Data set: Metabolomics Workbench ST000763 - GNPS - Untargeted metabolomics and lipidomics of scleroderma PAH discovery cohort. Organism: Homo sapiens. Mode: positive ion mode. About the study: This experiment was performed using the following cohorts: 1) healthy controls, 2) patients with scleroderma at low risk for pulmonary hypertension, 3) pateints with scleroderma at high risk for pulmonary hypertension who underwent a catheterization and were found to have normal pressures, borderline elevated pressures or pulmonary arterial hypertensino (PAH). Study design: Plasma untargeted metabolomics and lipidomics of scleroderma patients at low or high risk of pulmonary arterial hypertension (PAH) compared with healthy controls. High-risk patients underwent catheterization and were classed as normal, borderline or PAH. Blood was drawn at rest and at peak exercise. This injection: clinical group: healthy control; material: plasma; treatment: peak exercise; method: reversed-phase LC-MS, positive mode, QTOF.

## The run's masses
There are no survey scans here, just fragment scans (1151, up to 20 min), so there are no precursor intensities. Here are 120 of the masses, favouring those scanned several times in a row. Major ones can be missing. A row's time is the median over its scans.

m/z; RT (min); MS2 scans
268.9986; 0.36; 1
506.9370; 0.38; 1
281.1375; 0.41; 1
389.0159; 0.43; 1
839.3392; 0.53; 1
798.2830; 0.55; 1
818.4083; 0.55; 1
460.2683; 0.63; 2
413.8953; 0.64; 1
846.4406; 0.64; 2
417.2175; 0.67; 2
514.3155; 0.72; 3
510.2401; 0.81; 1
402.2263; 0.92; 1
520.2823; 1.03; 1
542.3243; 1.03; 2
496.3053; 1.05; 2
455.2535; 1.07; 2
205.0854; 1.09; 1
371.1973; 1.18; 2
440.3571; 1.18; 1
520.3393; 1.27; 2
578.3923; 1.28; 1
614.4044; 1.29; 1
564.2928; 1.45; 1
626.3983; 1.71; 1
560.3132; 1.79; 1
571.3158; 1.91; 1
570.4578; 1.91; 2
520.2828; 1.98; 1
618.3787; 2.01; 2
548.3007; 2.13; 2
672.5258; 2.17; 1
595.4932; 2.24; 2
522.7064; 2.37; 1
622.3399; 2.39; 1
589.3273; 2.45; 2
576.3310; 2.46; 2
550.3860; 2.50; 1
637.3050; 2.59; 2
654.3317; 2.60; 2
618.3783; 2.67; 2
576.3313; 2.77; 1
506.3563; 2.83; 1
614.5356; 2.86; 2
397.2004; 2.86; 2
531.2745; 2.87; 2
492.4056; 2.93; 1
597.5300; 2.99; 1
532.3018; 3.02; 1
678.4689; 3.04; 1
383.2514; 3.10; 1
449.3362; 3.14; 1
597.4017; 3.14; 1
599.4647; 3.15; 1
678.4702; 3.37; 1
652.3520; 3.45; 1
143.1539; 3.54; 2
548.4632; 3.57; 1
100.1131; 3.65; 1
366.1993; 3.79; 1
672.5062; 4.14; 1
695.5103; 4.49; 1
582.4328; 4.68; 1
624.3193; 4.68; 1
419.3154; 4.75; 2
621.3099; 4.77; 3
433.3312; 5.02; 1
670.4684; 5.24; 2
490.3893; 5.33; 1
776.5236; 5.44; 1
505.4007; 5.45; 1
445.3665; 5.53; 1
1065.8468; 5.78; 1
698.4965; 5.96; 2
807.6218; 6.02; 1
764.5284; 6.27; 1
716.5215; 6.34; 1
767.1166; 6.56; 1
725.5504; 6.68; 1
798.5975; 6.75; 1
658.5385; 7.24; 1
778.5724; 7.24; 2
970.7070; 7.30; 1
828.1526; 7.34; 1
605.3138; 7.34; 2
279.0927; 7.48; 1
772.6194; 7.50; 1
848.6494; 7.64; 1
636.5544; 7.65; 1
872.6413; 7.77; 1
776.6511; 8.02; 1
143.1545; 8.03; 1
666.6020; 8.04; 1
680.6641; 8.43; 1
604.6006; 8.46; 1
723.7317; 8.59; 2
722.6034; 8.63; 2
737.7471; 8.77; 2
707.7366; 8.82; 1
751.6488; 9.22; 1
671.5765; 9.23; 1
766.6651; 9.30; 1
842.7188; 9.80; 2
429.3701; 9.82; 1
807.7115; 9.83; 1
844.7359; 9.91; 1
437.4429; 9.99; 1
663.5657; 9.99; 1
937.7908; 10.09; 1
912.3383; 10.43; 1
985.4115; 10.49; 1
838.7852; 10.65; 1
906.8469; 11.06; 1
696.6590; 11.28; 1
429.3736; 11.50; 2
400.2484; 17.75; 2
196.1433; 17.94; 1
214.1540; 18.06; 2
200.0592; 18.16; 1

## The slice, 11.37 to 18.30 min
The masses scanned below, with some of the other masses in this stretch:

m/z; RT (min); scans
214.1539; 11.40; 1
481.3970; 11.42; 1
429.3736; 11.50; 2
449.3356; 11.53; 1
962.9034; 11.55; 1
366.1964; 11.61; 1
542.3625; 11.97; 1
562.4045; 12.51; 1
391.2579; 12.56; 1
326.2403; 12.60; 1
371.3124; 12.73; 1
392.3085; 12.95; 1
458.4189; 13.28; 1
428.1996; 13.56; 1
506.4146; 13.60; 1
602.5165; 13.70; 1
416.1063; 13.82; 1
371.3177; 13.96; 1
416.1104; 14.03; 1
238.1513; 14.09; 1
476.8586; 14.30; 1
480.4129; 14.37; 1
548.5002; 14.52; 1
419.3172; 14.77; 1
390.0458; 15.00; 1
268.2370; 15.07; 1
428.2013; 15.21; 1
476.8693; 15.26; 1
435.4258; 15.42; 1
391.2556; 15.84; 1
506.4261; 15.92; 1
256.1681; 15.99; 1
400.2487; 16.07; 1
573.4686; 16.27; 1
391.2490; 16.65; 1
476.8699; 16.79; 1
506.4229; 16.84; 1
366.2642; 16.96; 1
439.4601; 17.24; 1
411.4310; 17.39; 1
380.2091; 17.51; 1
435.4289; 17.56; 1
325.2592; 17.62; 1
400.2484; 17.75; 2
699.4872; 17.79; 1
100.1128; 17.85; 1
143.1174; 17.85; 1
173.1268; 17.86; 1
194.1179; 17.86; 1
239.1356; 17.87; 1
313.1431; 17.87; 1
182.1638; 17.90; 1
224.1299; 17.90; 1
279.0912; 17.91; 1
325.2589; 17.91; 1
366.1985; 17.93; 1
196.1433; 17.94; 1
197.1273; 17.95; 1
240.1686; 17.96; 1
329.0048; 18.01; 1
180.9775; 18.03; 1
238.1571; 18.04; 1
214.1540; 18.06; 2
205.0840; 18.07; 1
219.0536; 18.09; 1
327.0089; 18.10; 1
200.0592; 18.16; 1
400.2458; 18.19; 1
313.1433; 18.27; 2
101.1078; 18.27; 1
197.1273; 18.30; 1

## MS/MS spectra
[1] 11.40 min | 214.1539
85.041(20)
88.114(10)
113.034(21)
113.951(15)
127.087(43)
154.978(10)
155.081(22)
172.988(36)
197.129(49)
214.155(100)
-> Likely formula C10H19N3O2 ([M+H]+, ion C10H20N3O2+). Confidence 0.83.
Fragment ions:
  m/z 85.041 C3H5N2O+ (C7H15NO lost)
  m/z 88.114 C5H14N+ (C5H6N2O2 lost)
  m/z 113.034 C4H5N2O2+ (C6H15N lost)
  m/z 127.087 C6H11N2O+ (C4H9NO lost)
  m/z 155.081 C7H11N2O2+ (C3H9N lost)
  m/z 197.129 C10H17N2O2+ (NH3 lost)
  m/z 214.155 C10H20N3O2+ (precursor)

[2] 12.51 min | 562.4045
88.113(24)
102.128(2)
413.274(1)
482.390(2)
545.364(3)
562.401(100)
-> Tentative formulas, best first: C40H52NO+ 0.26. Small ions: 102.128 C6H16N+, 88.113 C5H14N+.

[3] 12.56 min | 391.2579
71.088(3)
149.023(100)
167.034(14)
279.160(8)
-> Tentative formulas, best first: C22H35N2O4+ 0.42.

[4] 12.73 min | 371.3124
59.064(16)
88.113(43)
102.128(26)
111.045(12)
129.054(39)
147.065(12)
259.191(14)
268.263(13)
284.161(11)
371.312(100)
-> Small ions: 111.045 C6H7O2+, 102.128 C6H16N+, 88.113 C5H14N+.

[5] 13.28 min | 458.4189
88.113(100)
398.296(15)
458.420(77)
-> Tentative formulas, best first: C27H56NO4+ 0.62. Small ions: 88.113 C5H14N+.

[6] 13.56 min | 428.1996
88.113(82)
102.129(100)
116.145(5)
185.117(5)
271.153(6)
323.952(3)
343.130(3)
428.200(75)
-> Small ions: 102.129 C6H16N+, 88.113 C5H14N+.

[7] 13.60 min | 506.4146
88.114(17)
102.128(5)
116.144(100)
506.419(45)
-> Small ions: 116.144 C7H18N+, 88.114 C5H14N+.

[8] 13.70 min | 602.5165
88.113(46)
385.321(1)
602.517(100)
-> Tentative formulas, best first: C38H68NO4+ 0.10. Small ions: 88.113 C5H14N+.

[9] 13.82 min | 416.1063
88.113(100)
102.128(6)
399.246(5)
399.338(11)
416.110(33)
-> Small ions: 102.128 C6H16N+, 88.113 C5H14N+.

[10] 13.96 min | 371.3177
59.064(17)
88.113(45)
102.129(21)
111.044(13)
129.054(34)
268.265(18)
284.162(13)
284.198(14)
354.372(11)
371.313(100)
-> Ion formula C22H43O4+; adduct and structure open. This scan alone may not settle the call.

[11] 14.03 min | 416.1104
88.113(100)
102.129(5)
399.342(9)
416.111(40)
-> Tentative formulas, best first: C17H23NO9P+ 0.16; C24H18NO6+ 0.10. Small ions: 102.129 C6H16N+, 88.113 C5H14N+.

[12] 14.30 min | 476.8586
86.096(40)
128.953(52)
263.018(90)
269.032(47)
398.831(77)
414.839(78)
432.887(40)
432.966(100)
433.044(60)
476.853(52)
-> Small ions: 86.096 C5H12N+.

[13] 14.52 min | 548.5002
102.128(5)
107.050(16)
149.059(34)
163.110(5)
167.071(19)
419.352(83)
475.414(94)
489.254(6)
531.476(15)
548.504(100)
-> [M+NH4]+ of C35H62O3; probably Irganox 1076, CCCCCCCCCCCCCCCCCCOC(=O)CCc1cc(C(C)(C)C)c(O)c(C(C)(C)C)c1 or a near isomer. Confidence 0.87. Likely class: Fatty Acyls.
Candidates for C35H62O3 [M+NH4]+, with the chance of each:
  Irganox 1076, CCCCCCCCCCCCCCCCCCOC(=O)CCc1cc(C(C)(C)C)c(O)c(C(C)(C)C)c1 (43%)
  octadecyl 3-(2,3-ditert-butyl-4-hydroxyphenyl)propanoate, CCCCCCCCCCCCCCCCCCOC(=O)CCc1ccc(O)c(C(C)(C)C)c1C(C)(C)C (3%)
  not listed (54%)
Fragment ions:
  m/z 107.050 C7H7O+
  m/z 149.059 C9H9O2+
  m/z 167.071 C9H11O3+
  m/z 419.352 C27H47O3+ (C8H19N lost)
  m/z 475.414 C31H55O3+ (C4H11N lost)
  m/z 531.476 C35H63O3+ (NH3 lost)
  m/z 548.504 C35H66NO3+ (precursor)

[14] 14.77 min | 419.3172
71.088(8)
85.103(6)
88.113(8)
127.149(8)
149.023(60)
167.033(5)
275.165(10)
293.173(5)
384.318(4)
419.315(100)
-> [M+H]+ of C26H42O4; probably Diisononyl phthalate, CC(C)CCCCCCOC(=O)c1ccccc1C(=O)OCCCCCCC(C)C or a near isomer. Confidence 0.74. Likely class: Benzene and substituted derivatives.
Fragment ions:
  m/z 127.149 C9H19+
  m/z 149.023 C8H5O3+
  m/z 167.033 C8H7O4+
  m/z 275.165 C17H23O3+ (C9H20O lost)
  m/z 293.173 C17H25O4+ (C9H18 lost)
  m/z 419.315 C26H43O4+ (precursor)

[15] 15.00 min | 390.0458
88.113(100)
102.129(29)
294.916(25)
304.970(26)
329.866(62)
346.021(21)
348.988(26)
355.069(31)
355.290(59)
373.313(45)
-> Small ions: 102.129 C6H16N+, 88.113 C5H14N+.

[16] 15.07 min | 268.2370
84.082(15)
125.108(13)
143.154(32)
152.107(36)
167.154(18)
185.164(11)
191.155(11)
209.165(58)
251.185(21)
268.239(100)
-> Tentative formulas, best first: C15H30N3O+ 0.36. Neutral losses: C3H9N to 209.165. Small ions: 143.154 C8H19N2+, 125.108 C7H13N2+.

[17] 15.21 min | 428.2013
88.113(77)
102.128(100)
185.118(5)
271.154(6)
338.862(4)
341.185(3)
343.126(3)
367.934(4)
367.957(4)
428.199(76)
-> Tentative formulas, best first: C19H30N3O8+ 0.08. Small ions: 102.128 C6H16N+, 88.113 C5H14N+.

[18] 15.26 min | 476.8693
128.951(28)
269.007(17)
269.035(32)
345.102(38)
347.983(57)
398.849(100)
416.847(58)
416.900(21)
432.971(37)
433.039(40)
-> Neutral losses: C2H4O2 to 416.847.

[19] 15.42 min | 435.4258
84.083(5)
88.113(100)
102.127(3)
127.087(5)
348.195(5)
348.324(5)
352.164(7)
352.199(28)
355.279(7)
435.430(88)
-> Ion formula probably C28H55N2O+. This scan alone may not settle the call. Confidence 0.66.
Fragment ions:
  m/z 88.113 C5H14N+
  m/z 127.087 C6H11N2O+
  m/z 348.324 C23H42NO+ (C5H13N lost)
  m/z 435.430 C28H55N2O+ (precursor)

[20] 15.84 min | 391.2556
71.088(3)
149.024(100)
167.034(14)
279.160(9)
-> Tentative formulas, best first: C22H35N2O4+ 0.09.

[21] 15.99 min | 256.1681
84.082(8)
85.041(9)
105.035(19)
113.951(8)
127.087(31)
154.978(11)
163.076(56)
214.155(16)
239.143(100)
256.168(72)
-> Neutral losses: NH3 to 239.143. Small ions: 85.041 C3H5N2O+, 84.082 C5H10N+.

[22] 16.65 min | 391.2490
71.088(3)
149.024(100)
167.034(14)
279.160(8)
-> Tentative formulas, best first: C23H35O5+ 0.19.

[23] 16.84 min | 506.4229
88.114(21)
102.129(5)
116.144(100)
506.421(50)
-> Tentative formulas, best first: C31H56NO4+ 0.18. Small ions: 116.144 C7H18N+.

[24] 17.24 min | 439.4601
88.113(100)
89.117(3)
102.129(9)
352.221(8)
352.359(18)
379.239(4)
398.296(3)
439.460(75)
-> Tentative formulas, best first: C28H59N2O+ 0.19. Small ions: 102.129 C6H16N+, 88.113 C5H14N+.

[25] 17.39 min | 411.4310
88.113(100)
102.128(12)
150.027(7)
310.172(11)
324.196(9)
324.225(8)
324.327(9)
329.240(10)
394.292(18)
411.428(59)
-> Likely formula C26H55N2O ([M]+, ion C26H55N2O+). Confidence 0.70. Likely class: Fatty Acyls. This scan alone may not settle the call.
Candidates for C26H55N2O [M]+, with the chance of each:
  dimethyl-[3-(octadecanoylamino)propyl]-propylazanium, CCCCCCCCCCCCCCCCCC(=O)NCCC[N+](C)(C)CCC (26%)
  diethyl-methyl-[3-(octadecanoylamino)propyl]azanium, CCCCCCCCCCCCCCCCCC(=O)NCCC[N+](C)(CC)CC (11%)
  CCCCCCCCCCCCCCCCCC(=O)NC(CC)[N+](C)(C)CCC (in silico) (3%)
  not listed (60%)
Fragment ions:
  m/z 88.113 C5H14N+
  m/z 102.128 C6H16N+
  m/z 324.327 C21H42NO+ (C5H13N lost)
  m/z 411.428 C26H55N2O+ (precursor)

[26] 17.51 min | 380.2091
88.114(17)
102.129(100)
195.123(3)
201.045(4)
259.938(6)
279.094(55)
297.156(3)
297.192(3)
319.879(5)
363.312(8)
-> Small ions: 102.129 C6H16N+, 88.114 C5H14N+.

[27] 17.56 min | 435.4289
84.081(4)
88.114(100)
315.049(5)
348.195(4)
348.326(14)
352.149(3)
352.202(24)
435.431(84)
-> Ion formula probably C28H55N2O+. Confidence 0.84.
Fragment ions:
  m/z 88.114 C5H14N+
  m/z 348.326 C23H42NO+ (C5H13N lost)
  m/z 435.431 C28H55N2O+ (precursor)

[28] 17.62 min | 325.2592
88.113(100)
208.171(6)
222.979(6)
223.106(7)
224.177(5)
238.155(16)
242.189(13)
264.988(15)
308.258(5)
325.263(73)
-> Tentative formulas, best first: C17H33N4O2+ 0.17. Small ions: 88.113 C5H14N+.

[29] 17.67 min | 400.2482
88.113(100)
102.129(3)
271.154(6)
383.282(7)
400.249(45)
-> Tentative formulas, best first: C21H38NO4S+ 0.09. Small ions: 88.113 C5H14N+.

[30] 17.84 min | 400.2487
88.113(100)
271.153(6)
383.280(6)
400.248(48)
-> Tentative formulas, best first: C21H38NO4S+ 0.21. Small ions: 88.113 C5H14N+.

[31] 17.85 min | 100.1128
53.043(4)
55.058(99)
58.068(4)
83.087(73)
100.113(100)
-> Ion formula C6H14N+; adduct and structure open.

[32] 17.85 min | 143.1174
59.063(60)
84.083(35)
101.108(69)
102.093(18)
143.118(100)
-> Likely formula C7H14N2O ([M+H]+, ion C7H15N2O+).

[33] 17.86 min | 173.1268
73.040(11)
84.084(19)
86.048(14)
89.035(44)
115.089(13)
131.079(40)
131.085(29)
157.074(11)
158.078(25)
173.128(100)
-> Ion formula probably C8H17N2O2+. The call may need more than this one scan.

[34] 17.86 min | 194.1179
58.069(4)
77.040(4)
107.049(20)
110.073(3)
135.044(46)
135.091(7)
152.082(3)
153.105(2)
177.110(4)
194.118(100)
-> Ion formula C11H16NO2+; adduct and structure open. This scan alone may not settle the call. Confidence 0.97.
Fragment ions:
  m/z 107.049 C7H7O+ (C4H9NO lost)
  m/z 135.044 C8H7O2+ (C3H9N lost)
  m/z 194.118 C11H16NO2+ (precursor)

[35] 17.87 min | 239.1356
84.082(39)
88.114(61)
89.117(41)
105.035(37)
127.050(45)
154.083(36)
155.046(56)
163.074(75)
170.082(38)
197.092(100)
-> Small ions: 84.082 C5H10N+.

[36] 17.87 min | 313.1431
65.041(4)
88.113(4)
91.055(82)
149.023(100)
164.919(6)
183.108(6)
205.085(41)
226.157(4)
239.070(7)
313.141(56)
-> [M+H]+ of C19H20O4; probably Benzyl butyl phthalate, CCCCOC(=O)c1ccccc1C(=O)OCc1ccccc1 or a near isomer. Confidence 0.81. Likely class: Benzene and substituted derivatives.
Candidates for C19H20O4 [M+H]+, with the chance of each:
  Benzyl butyl phthalate, CCCCOC(=O)c1ccccc1C(=O)OCc1ccccc1 (45%)
  not listed (55%)
Fragment ions:
  m/z 91.055 C7H7+
  m/z 149.023 C8H5O3+ (C11H16O lost)
  m/z 205.085 C12H13O3+ (C7H8O lost)
  m/z 239.070 C15H11O3+ (C4H10O lost)
  m/z 313.141 C19H21O4+ (precursor)

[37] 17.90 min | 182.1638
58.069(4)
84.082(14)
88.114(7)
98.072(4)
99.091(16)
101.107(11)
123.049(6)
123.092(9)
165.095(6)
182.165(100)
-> Ion formula C10H20N3+; adduct and structure open. Confidence 0.93.
Fragment ions:
  m/z 84.082 C5H10N+ (C5H10N2 lost)
  m/z 88.114 C5H14N+ (C5H6N2 lost)
  m/z 98.072 C4H8N3+ (C6H12 lost)
  m/z 99.091 C5H11N2+ (C5H9N lost)
  m/z 101.107 C5H13N2+ (C5H7N lost)
  m/z 123.092 C7H11N2+ (C3H9N lost)
  m/z 182.165 C10H20N3+ (precursor)

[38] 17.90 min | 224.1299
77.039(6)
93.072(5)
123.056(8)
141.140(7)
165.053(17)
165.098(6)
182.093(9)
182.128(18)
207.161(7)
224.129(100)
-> Ion formula probably C12H18NO3+. This scan alone may not settle the call.

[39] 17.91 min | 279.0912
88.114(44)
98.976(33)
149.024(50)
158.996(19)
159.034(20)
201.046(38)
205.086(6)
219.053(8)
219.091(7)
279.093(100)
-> Ion formula C18H16OP+; adduct and structure open. Much of the strong signal is not assigned to this ion.

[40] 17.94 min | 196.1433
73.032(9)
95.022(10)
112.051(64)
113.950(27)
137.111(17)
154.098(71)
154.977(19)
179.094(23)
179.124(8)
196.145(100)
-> Ion formula probably C10H18N3O+. This ion alone may not settle the call. Confidence 0.68.
Fragment ions:
  m/z 112.051 C4H6N3O+ (C6H12 lost)
  m/z 154.098 C7H12N3O+ (C3H6 lost)
  m/z 196.145 C10H18N3O+ (precursor)

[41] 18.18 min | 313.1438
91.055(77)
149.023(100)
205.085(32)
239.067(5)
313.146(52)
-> [M+H]+ of C19H20O4; probably Benzyl butyl phthalate, CCCCOC(=O)c1ccccc1C(=O)OCc1ccccc1 or a near isomer. Confidence 0.81.
Candidates for C19H20O4 [M+H]+, with the chance of each:
  Benzyl butyl phthalate, CCCCOC(=O)c1ccccc1C(=O)OCc1ccccc1 (45%)
  not listed (55%)
Fragment ions:
  m/z 91.055 C7H7+
  m/z 149.023 C8H5O3+ (C11H16O lost)
  m/z 205.085 C12H13O3+ (C7H8O lost)
  m/z 313.146 C19H21O4+ (precursor)

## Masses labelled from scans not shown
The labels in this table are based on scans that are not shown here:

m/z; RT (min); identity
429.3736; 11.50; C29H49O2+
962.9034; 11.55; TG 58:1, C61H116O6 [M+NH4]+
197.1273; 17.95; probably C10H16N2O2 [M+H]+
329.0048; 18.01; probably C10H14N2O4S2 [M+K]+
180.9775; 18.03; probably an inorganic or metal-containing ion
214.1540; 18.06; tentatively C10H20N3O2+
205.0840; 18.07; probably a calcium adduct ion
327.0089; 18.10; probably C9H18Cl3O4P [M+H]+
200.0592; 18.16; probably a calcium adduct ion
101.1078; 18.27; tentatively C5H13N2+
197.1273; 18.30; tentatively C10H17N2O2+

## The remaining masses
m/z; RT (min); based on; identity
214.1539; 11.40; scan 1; probably C10H19N3O2 [M+H]+
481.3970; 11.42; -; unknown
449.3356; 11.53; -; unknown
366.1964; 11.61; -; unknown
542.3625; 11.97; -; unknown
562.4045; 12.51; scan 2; unknown
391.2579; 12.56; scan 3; unknown
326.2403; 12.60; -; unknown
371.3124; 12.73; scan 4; unknown
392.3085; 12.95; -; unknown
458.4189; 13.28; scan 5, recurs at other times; unknown (perhaps background, or a peak's tail)
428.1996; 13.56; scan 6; unknown
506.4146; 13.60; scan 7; unknown
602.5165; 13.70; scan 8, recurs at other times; unknown (perhaps background, or a peak's tail)
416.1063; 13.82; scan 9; unknown
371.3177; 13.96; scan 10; probably C22H43O4+
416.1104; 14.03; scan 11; unknown
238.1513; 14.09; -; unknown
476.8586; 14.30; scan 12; unknown
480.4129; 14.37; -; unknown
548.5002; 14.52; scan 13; likely Irganox 1076 or an isomer, C35H62O3 [M+NH4]+, usually a lab contaminant
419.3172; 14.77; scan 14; likely Diisononyl phthalate or an isomer, C26H42O4 [M+H]+, usually a lab contaminant
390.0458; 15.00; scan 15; unknown
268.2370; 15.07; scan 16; unknown
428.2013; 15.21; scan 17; unknown
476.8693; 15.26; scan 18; unknown
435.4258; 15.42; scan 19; tentatively C28H55N2O+
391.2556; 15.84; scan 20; unknown
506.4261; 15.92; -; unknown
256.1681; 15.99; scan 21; unknown
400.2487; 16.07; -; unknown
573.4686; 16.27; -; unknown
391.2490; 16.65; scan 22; unknown
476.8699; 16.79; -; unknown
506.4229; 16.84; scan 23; unknown
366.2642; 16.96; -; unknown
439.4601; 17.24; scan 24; unknown
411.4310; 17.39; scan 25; probably C26H55N2O [M]+
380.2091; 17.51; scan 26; unknown
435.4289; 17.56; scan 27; tentatively C28H55N2O+
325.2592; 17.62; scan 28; unknown
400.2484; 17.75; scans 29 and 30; unknown
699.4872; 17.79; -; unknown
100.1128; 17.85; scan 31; probably C6H14N+
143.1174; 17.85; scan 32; probably C7H14N2O [M+H]+
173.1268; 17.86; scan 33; tentatively C8H17N2O2+
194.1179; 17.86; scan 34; probably C11H16NO2+
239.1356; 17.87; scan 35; unknown
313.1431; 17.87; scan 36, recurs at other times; likely Benzyl butyl phthalate or an isomer, C19H20O4 [M+H]+, usually a lab contaminant (perhaps background, or a peak's tail)
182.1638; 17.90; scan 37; C10H20N3+
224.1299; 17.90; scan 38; tentatively C12H18NO3+
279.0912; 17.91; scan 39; probably C18H16OP+ (the spectrum may be mixed)
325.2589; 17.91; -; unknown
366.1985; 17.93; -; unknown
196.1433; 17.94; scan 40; tentatively C10H18N3O+
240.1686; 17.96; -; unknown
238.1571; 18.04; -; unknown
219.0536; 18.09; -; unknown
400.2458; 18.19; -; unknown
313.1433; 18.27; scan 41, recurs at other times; likely Benzyl butyl phthalate or an isomer, C19H20O4 [M+H]+, usually a lab contaminant (perhaps background, or a peak's tail)